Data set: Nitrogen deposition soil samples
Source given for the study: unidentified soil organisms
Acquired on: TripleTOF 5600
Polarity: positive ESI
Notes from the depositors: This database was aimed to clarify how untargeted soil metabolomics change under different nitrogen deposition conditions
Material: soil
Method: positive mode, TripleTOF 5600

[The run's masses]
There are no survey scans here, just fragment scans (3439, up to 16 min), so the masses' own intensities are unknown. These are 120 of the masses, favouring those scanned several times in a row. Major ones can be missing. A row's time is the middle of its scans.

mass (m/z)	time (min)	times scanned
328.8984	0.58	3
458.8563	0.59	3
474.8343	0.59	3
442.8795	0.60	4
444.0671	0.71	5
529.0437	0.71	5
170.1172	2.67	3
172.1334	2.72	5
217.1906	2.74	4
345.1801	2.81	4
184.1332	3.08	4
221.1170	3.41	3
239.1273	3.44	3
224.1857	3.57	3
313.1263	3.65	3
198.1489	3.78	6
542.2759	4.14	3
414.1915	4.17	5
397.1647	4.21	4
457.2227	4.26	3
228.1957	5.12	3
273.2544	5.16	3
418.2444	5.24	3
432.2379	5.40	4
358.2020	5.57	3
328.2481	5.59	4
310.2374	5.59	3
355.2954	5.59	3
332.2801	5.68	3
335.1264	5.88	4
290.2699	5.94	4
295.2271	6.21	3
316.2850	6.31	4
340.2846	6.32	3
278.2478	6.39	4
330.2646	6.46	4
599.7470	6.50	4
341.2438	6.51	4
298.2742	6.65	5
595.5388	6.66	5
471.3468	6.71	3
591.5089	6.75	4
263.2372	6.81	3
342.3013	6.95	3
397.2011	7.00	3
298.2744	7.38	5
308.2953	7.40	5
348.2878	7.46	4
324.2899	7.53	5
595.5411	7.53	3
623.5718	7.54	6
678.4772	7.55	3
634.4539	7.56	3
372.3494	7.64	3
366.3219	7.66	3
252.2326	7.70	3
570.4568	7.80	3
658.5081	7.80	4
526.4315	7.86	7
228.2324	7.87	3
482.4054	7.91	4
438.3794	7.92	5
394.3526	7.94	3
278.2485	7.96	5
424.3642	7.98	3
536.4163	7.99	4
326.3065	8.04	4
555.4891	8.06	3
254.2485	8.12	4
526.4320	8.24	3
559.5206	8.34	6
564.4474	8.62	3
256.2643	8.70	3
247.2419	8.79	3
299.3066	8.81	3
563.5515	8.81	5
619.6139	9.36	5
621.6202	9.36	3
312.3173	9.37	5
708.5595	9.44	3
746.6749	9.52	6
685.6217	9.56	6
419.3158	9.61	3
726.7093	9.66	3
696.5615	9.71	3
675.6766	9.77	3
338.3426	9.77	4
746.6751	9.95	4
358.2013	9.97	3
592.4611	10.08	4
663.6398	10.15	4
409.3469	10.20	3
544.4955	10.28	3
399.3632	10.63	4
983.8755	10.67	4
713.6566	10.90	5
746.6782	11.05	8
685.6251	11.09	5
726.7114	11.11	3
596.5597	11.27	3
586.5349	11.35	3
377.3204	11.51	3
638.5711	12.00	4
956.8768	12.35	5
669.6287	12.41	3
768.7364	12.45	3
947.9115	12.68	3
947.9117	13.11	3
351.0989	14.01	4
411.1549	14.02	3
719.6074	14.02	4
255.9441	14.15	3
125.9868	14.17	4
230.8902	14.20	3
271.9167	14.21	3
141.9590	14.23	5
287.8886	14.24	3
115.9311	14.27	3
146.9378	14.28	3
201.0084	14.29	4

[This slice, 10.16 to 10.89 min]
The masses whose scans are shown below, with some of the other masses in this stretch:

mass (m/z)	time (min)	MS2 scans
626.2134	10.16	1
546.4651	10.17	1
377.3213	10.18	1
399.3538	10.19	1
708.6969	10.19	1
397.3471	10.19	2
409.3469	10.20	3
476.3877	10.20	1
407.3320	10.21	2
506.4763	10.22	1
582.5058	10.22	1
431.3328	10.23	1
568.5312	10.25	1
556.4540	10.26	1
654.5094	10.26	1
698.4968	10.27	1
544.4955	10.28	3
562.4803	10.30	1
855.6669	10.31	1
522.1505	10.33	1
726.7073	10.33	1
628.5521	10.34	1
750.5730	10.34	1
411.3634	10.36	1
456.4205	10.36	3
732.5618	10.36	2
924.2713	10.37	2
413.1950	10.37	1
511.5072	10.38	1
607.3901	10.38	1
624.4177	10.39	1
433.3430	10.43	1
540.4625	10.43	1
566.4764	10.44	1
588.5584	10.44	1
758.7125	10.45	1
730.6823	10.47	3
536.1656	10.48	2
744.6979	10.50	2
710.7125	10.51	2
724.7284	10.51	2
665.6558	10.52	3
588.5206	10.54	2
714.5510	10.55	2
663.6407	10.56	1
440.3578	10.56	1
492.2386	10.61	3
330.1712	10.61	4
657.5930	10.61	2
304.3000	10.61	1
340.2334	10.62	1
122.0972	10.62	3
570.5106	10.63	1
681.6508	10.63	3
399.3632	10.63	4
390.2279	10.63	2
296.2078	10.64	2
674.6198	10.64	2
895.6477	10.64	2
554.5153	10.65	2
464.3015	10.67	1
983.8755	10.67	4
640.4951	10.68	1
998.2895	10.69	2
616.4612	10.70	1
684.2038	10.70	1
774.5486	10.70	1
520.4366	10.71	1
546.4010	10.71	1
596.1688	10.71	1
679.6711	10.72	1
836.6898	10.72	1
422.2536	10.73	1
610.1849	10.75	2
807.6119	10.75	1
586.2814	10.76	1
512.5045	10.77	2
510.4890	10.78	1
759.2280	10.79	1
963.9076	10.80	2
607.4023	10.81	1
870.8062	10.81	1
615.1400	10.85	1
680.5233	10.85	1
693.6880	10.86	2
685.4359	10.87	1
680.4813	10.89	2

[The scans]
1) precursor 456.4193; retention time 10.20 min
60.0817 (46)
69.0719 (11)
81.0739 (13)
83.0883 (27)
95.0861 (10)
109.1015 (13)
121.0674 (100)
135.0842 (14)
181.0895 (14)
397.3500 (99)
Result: Ion formula probably C31H54NO+. This scan alone may not settle the call.

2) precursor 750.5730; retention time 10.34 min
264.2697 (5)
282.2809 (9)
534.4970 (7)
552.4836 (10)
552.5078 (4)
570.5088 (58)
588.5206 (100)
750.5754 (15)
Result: Tentatively the lipid HexCer 34:0;O5 (C40H79NO11, [M+H]+).
Peaks:
750.5754 = C40H80NO11+ precursor
588.5206 = C34H70NO6+
570.5088 = C34H68NO5+
282.2809 = C18H36NO+
264.2697 = C18H34N+

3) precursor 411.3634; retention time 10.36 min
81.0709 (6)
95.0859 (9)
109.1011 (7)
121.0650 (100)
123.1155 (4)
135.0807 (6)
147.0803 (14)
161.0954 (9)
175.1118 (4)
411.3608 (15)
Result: The ion is C29H47O+.
Peaks:
411.3608 = C29H47O+ precursor
175.1118 = C12H15O+
161.0954 = C11H13O+
147.0803 = C10H11O+
135.0807 = C9H11O+
121.0650 = C8H9O+
109.1011 = C8H13+
95.0859 = C7H11+
81.0709 = C6H9+
Possible structures for C29H46O [M+H]+ (probability):
stigmast-1,4-dien-3-one, CCC(CCC(C)C1CCC2C3CCC4=CC(=O)C=CC4(C)C3CCC12C)C(C)C (0.40)
5DFB5B8A-B23B-476A-A16D-E3081D5A7195, CCC(CCC(C)C1CCC2C3CCC4=CC=CC(=O)C4(C)C3CCC12C)C(C)C (0.04)
other (0.56)

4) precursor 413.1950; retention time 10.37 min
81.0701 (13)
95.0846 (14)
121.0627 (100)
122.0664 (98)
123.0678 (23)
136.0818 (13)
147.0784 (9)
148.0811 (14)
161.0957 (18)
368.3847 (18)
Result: Fragments with one fitting formula: 81.0701 C6H9+.

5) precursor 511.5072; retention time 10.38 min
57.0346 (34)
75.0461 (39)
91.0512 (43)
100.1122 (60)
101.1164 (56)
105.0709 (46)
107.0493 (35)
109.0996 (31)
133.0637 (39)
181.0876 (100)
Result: Fragments with one fitting formula: 105.0709 C8H9+, 100.1122 C6H14N+, 57.0346 C3H5O+.

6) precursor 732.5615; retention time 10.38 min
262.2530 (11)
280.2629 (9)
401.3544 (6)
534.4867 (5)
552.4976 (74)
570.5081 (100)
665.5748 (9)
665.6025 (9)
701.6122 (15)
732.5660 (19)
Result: Appears at about the same time as scan 2, and the two masses fit one molecule, C40H79NO11, as [M+H]+ there and [M+H-H2O]+ here. Without that clue: Tentatively the lipid HexCer 34:1;O4 (C40H77NO10, [M+H]+).
Peaks:
732.5660 = C40H78NO10+ precursor
570.5081 = C34H68NO5+
552.4976 = C34H66NO4+
534.4867 = C34H64NO3+
280.2629 = C18H34NO+
262.2530 = C18H32N+

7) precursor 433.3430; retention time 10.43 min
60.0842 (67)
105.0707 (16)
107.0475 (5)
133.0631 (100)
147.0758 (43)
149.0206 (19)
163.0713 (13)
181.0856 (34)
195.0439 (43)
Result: Ion formula probably C29H46NaO+. This ion alone may not settle the call.

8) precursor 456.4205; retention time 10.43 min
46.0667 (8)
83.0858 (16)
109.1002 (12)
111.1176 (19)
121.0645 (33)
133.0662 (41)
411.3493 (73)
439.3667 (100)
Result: The ion is C31H54NO+. This scan alone may not settle the call.

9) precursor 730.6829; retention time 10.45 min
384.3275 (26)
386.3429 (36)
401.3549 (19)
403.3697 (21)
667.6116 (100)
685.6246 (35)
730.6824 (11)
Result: Precursor loses C2H7N to 685.6246. Ranked ion formulas (unconfirmed): C46H88N3O3+ 0.09.

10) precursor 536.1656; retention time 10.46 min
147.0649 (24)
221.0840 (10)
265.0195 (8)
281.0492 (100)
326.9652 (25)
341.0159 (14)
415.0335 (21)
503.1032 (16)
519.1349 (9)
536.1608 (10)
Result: Likely siloxane background ion.

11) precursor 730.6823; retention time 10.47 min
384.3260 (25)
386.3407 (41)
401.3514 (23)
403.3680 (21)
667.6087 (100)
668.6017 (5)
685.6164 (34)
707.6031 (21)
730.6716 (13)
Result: Ranked ion formulas (unconfirmed): C46H88N3O3+ 0.37.

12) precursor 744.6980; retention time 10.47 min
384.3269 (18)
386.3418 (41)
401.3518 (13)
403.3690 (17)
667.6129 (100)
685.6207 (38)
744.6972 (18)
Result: Precursor loses C3H9N to 685.6207. Ranked ion formulas (unconfirmed): C47H90N3O3+ 0.39.

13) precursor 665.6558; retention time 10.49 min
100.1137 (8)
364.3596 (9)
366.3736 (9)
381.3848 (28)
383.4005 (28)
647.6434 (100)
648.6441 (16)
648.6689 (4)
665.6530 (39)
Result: The ion is C42H85N2O3+. Class: Fatty Acyls.
Peaks:
665.6530 = C42H85N2O3+ precursor
647.6434 = C42H83N2O2+
383.4005 = C24H51N2O+
381.3848 = C24H49N2O+
366.3736 = C24H48NO+
364.3596 = C24H46NO+
100.1137 = C6H14N+

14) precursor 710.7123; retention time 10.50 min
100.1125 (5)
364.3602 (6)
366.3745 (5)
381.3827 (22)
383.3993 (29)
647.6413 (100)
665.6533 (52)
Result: Precursor loses C2H7N to 665.6533. Fragments with one fitting formula: 100.1125 C6H14N+. Ranked ion formulas (unconfirmed): C49H92NO+ 0.16.

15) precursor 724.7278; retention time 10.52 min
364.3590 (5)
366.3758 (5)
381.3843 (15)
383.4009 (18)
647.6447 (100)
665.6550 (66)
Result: Precursor loses C3H9N to 665.6550. Ranked ion formulas (unconfirmed): C50H94NO+ 0.18.

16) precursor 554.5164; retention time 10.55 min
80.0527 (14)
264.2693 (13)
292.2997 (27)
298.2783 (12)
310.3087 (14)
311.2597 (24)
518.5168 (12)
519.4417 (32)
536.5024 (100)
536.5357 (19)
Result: Likely the lipid Cer 34:1;O3 (C34H67NO4, [M+H]+).
Peaks:
536.5024 = C34H66NO3+
311.2597 = C19H35O3+
310.3087 = C20H40NO+
292.2997 = C20H38N+
264.2693 = C18H34N+

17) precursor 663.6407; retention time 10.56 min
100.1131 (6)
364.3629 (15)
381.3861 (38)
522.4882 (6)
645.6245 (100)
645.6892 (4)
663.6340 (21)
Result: The ion is C42H83N2O3+. This ion alone may not settle the call.

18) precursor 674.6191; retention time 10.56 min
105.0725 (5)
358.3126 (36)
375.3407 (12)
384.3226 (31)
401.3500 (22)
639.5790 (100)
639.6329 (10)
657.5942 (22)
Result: Ion formula probably C42H80N3O3+. This ion alone may not settle the call.
Peaks:
657.5942 = C42H77N2O3+
639.5790 = C42H75N2O2+
401.3500 = C26H45N2O+
384.3226 = C21H42N3O3+
375.3407 = C24H43N2O+
358.3126 = C24H40NO+

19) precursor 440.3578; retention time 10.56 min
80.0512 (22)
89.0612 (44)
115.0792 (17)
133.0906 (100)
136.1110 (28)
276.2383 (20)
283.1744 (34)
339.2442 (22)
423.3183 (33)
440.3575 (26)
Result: Ion formula probably C22H50NO7+.

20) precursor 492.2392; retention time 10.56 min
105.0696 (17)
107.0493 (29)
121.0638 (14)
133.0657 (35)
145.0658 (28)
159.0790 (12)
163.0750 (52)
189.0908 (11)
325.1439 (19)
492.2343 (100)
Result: Ion C29H34NO6+, likely [M+NH4]+ of C29H30O6; structure open.
Peaks:
492.2343 = C29H34NO6+ precursor
325.1439 = C20H21O4+
189.0908 = C12H13O2+
163.0750 = C10H11O2+
145.0658 = C10H9O+
133.0657 = C9H9O+
121.0638 = C8H9O+
107.0493 = C7H7O+
105.0696 = C8H9+
Possible structures for C29H30O6 [M+NH4]+ (probability):
c1ccc(OCC2CO2)c(Cc2cccc(Cc3ccccc3OCC3CO3)c2OCC2CO2)c1 (0.09)
CC(c1ccc(OCC2CO2)cc1)(c1ccc(OCC2CO2)cc1)c1ccc(OCC2CO2)cc1 (0.06)
c1cc(OCC2CO2)ccc1Cc1ccc(Cc2ccc(OCC3CO3)cc2)c(OCC2CO2)c1 (0.04)
other (0.81)

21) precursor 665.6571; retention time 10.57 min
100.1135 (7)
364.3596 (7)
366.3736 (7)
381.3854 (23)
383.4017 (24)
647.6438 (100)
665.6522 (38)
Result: The ion is C42H85N2O3+. Class: Fatty Acyls.
Peaks:
665.6522 = C42H85N2O3+ precursor
647.6438 = C42H83N2O2+
383.4017 = C24H51N2O+
381.3854 = C24H49N2O+
366.3736 = C24H48NO+
364.3596 = C24H46NO+
100.1135 = C6H14N+

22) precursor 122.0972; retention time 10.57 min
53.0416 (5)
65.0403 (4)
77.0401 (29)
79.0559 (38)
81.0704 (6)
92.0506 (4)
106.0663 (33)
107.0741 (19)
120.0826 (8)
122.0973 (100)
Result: Ion C8H12N+, likely [M+H]+ of C8H11N; structure open. Class: Pyridines and derivatives.
Peaks:
122.0973 = C8H12N+ precursor
106.0663 = C7H8N+
92.0506 = C6H6N+
81.0704 = C6H9+
79.0559 = C6H7+
77.0401 = C6H5+
65.0403 = C5H5+
Possible structures for C8H11N [M+H]+ (probability):
2,4,6-Trimethylpyridine, Cc1cc(C)nc(C)c1 (0.28)
2,3,6-trimethylpyridine, Cc1ccc(C)c(C)n1 (0.06)
2,3,5-Trimethylpyridine, Cc1cnc(C)c(C)c1 (0.04)
other (0.62)

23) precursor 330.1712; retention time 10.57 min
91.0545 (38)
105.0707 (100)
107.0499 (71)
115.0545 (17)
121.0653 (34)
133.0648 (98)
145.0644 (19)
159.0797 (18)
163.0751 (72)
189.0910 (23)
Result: Tentatively c1cc(OCC2CO2)ccc1Cc1ccc(OCC2CO2)cc1 or a related isomer (C19H20O4, [M+NH4]+). Class: Benzene and substituted derivatives.
Peaks:
189.0910 = C12H13O2+
163.0751 = C10H11O2+
159.0797 = C11H11O+
145.0644 = C10H9O+
133.0648 = C9H9O+
121.0653 = C8H9O+
115.0545 = C9H7+
107.0499 = C7H7O+
105.0707 = C8H9+
91.0545 = C7H7+
Possible structures for C19H20O4 [M+NH4]+ (probability):
c1cc(OCC2CO2)ccc1Cc1ccc(OCC2CO2)cc1 (0.30)
c1ccc(OCC2CO2)c(Cc2ccccc2OCC2CO2)c1 (0.12)
c1ccc(OCC2CO2)c(Cc2ccc(OCC3CO3)cc2)c1 (0.07)
other (0.51)

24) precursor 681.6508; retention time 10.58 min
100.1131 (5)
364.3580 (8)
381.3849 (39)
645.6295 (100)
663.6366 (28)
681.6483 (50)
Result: The ion is C42H85N2O4+. Class: Fatty Acyls.
Peaks:
681.6483 = C42H85N2O4+ precursor
663.6366 = C42H83N2O3+
645.6295 = C42H81N2O2+
381.3849 = C24H49N2O+
364.3580 = C24H46NO+
100.1131 = C6H14N+

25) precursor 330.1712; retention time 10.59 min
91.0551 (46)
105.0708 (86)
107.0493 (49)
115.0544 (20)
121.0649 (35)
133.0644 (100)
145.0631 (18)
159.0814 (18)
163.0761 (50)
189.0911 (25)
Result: C19H20O4, [M+NH4]+: 2,2`-{Methylenebis[(4,1-phenylene)oxymethylene]}bis(oxirane) or an isomer (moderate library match). c1cc(OCC2CO2)ccc1Cc1ccc(OCC2CO2)cc1.
Peaks:
189.0911 = C12H13O2+
163.0761 = C10H11O2+
159.0814 = C11H11O+
133.0644 = C9H9O+
121.0649 = C8H9O+
115.0544 = C9H7+
107.0493 = C7H7O+
91.0551 = C7H7+

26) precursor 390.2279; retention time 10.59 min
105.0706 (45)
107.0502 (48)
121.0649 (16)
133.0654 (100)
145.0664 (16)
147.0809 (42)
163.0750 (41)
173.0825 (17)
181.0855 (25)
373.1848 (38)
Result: The ion is C22H32NO5+.
Peaks:
181.0855 = C10H13O3+
173.0825 = C8H13O4+
163.0750 = C10H11O2+
147.0809 = C10H11O+
145.0664 = C10H9O+
133.0654 = C9H9O+
121.0649 = C8H9O+
107.0502 = C7H7O+
105.0706 = C8H9+

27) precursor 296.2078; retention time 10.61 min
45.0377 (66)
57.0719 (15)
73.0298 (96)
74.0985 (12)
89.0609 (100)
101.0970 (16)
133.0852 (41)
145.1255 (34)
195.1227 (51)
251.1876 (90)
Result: Ion C13H30NO6+, likely [M+NH4]+ of C13H26O6; structure open.
Peaks:
251.1876 = C12H27O5+
195.1227 = C8H19O5+
133.0852 = C6H13O3+
101.0970 = C6H13O+
89.0609 = C4H9O2+
73.0298 = C3H5O2+
Possible structures for C13H26O6 [M+NH4]+ (probability):
CCCCOCCOCCOCCOCCOC=O (in silico) (0.22)
other (0.78)

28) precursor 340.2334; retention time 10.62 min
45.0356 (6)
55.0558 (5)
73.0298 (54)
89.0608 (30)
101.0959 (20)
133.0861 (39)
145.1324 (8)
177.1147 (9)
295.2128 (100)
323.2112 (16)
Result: Ion C15H34NO7+, likely [M+NH4]+ of C15H30O7; structure open.
Peaks:
295.2128 = C14H31O6+
133.0861 = C6H13O3+
101.0959 = C6H13O+
89.0608 = C4H9O2+
73.0298 = C3H5O2+
55.0558 = C4H7+
Possible structures for C15H30O7 [M+NH4]+ (probability):
CCCCOCCOCCOCCOCCOCCOC=O (in silico) (0.23)
other (0.77)

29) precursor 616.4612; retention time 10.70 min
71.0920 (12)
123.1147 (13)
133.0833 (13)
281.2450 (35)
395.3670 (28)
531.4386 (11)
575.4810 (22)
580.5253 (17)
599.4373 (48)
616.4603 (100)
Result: Precursor loses NH3 to 599.4373.

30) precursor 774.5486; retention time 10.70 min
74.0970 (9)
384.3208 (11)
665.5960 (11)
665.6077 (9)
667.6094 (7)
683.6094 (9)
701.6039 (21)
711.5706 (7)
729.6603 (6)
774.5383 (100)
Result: Fragments with one fitting formula: 74.0970 C4H12N+.

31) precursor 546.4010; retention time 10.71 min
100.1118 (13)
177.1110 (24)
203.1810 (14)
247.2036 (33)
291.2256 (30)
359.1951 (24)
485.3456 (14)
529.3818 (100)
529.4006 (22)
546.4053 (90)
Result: Fragments with one fitting formula: 100.1118 C6H14N+.

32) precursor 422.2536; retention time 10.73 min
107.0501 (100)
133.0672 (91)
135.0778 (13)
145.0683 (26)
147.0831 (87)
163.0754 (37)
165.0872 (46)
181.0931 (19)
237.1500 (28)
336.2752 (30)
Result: Ion formula probably C23H36NO6+. This ion alone may not settle the call.

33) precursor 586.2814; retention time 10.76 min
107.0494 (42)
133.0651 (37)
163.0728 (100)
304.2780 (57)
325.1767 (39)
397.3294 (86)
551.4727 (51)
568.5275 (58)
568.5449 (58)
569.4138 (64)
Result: Unknown.

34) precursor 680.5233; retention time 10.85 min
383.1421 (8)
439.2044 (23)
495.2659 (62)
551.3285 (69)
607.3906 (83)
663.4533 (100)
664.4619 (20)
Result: Ion formula probably C41H71NNaO5+. This ion alone may not settle the call. Some main peaks are unassigned, so the spectrum may be mixed.

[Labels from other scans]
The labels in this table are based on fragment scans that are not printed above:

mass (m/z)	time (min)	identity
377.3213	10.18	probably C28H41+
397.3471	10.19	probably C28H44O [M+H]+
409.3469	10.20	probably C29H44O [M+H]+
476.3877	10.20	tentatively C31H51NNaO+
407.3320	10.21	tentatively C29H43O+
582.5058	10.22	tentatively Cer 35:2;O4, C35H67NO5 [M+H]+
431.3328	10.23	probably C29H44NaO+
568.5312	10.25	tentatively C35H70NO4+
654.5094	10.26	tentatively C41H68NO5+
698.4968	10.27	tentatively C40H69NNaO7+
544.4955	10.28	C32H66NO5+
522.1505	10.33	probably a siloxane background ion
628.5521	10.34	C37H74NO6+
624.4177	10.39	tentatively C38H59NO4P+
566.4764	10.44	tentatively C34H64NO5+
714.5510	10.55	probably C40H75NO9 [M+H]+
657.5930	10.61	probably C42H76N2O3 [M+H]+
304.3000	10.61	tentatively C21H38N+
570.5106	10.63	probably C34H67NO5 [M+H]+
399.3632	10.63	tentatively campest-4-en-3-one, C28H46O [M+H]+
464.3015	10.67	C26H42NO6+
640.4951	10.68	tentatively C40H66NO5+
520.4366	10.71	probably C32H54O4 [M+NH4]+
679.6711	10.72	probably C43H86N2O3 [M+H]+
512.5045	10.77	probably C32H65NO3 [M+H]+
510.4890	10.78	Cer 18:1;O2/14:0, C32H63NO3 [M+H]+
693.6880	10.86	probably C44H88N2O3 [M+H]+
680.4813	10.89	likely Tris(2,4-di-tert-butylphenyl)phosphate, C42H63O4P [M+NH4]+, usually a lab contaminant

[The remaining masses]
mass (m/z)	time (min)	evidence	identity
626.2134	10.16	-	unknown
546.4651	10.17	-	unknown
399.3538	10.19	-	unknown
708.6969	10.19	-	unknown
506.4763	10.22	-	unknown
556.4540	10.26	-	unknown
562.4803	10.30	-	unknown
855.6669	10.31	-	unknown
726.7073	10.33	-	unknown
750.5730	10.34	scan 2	tentatively HexCer 34:0;O5, C40H79NO11 [M+H]+
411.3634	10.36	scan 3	C29H47O+
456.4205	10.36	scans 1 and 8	tentatively C31H54NO+
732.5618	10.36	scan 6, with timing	tentatively HexCer 34:1;O4, C40H77NO10 [M+H]+, though it may just be [M+H-H2O]+ of the molecule that gives 750.5730 (tentatively HexCer 34:0;O5)
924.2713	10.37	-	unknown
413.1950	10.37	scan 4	unknown
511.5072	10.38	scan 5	unknown
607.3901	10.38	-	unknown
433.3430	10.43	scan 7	tentatively C29H46NaO+
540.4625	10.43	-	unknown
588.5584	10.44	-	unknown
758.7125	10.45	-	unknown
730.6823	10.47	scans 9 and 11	unknown
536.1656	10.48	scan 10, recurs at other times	probably a siloxane background ion (perhaps background, or a peak's tail)
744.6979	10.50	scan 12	unknown
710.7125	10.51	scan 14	unknown
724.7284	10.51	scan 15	unknown
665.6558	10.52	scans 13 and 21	C42H85N2O3+
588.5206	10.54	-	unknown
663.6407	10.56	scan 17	probably C42H83N2O3+
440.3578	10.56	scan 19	tentatively C22H50NO7+
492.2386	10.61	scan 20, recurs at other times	probably C29H30O6 [M+NH4]+ (perhaps background, or a peak's tail)
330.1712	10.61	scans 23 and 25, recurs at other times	tentatively c1cc(OCC2CO2)ccc1Cc1ccc(OCC2CO2)cc1 or an isomer, C19H20O4 [M+NH4]+, usually a lab contaminant (perhaps background, or a peak's tail)
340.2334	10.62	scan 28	probably C15H30O7 [M+NH4]+
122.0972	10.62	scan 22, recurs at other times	probably C8H11N [M+H]+ (perhaps background, or a peak's tail)
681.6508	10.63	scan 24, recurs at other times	C42H85N2O4+ (perhaps background, or a peak's tail)
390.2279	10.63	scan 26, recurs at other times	C22H32NO5+ (perhaps background, or a peak's tail)
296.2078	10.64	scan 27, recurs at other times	probably C13H26O6 [M+NH4]+ (perhaps background, or a peak's tail)
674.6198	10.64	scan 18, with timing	probably [M+NH4]+ of the molecule that gives 657.5930 (C42H76N2O3)
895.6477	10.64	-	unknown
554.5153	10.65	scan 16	likely Cer 34:1;O3, C34H67NO4 [M+H]+
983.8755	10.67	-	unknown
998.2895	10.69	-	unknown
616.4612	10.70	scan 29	unknown
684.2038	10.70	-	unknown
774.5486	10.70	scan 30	unknown
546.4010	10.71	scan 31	unknown
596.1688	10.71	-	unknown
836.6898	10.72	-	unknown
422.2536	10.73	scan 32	tentatively C23H36NO6+
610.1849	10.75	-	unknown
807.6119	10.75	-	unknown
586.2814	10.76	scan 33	unknown
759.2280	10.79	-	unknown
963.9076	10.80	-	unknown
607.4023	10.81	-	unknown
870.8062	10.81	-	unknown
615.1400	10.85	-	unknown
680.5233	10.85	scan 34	tentatively C41H71NNaO5+ (the spectrum may be mixed)
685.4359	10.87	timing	probably [M+Na]+ of the molecule that gives 680.4813 (likely Tris(2,4-di-tert-butylphenyl)phosphate), usually a lab contaminant

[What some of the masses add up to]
- At 10.61 min, 2 masses probably come from one molecule, C42H76N2O3: 657.5930 [M+H]+ and 674.6198 [M+NH4]+.
- At 10.89 min, 2 masses probably come from one molecule, likely Tris(2,4-di-tert-butylphenyl)phosphate (C42H63O4P), usually a lab contaminant: 680.4813 [M+NH4]+ and 685.4359 [M+Na]+.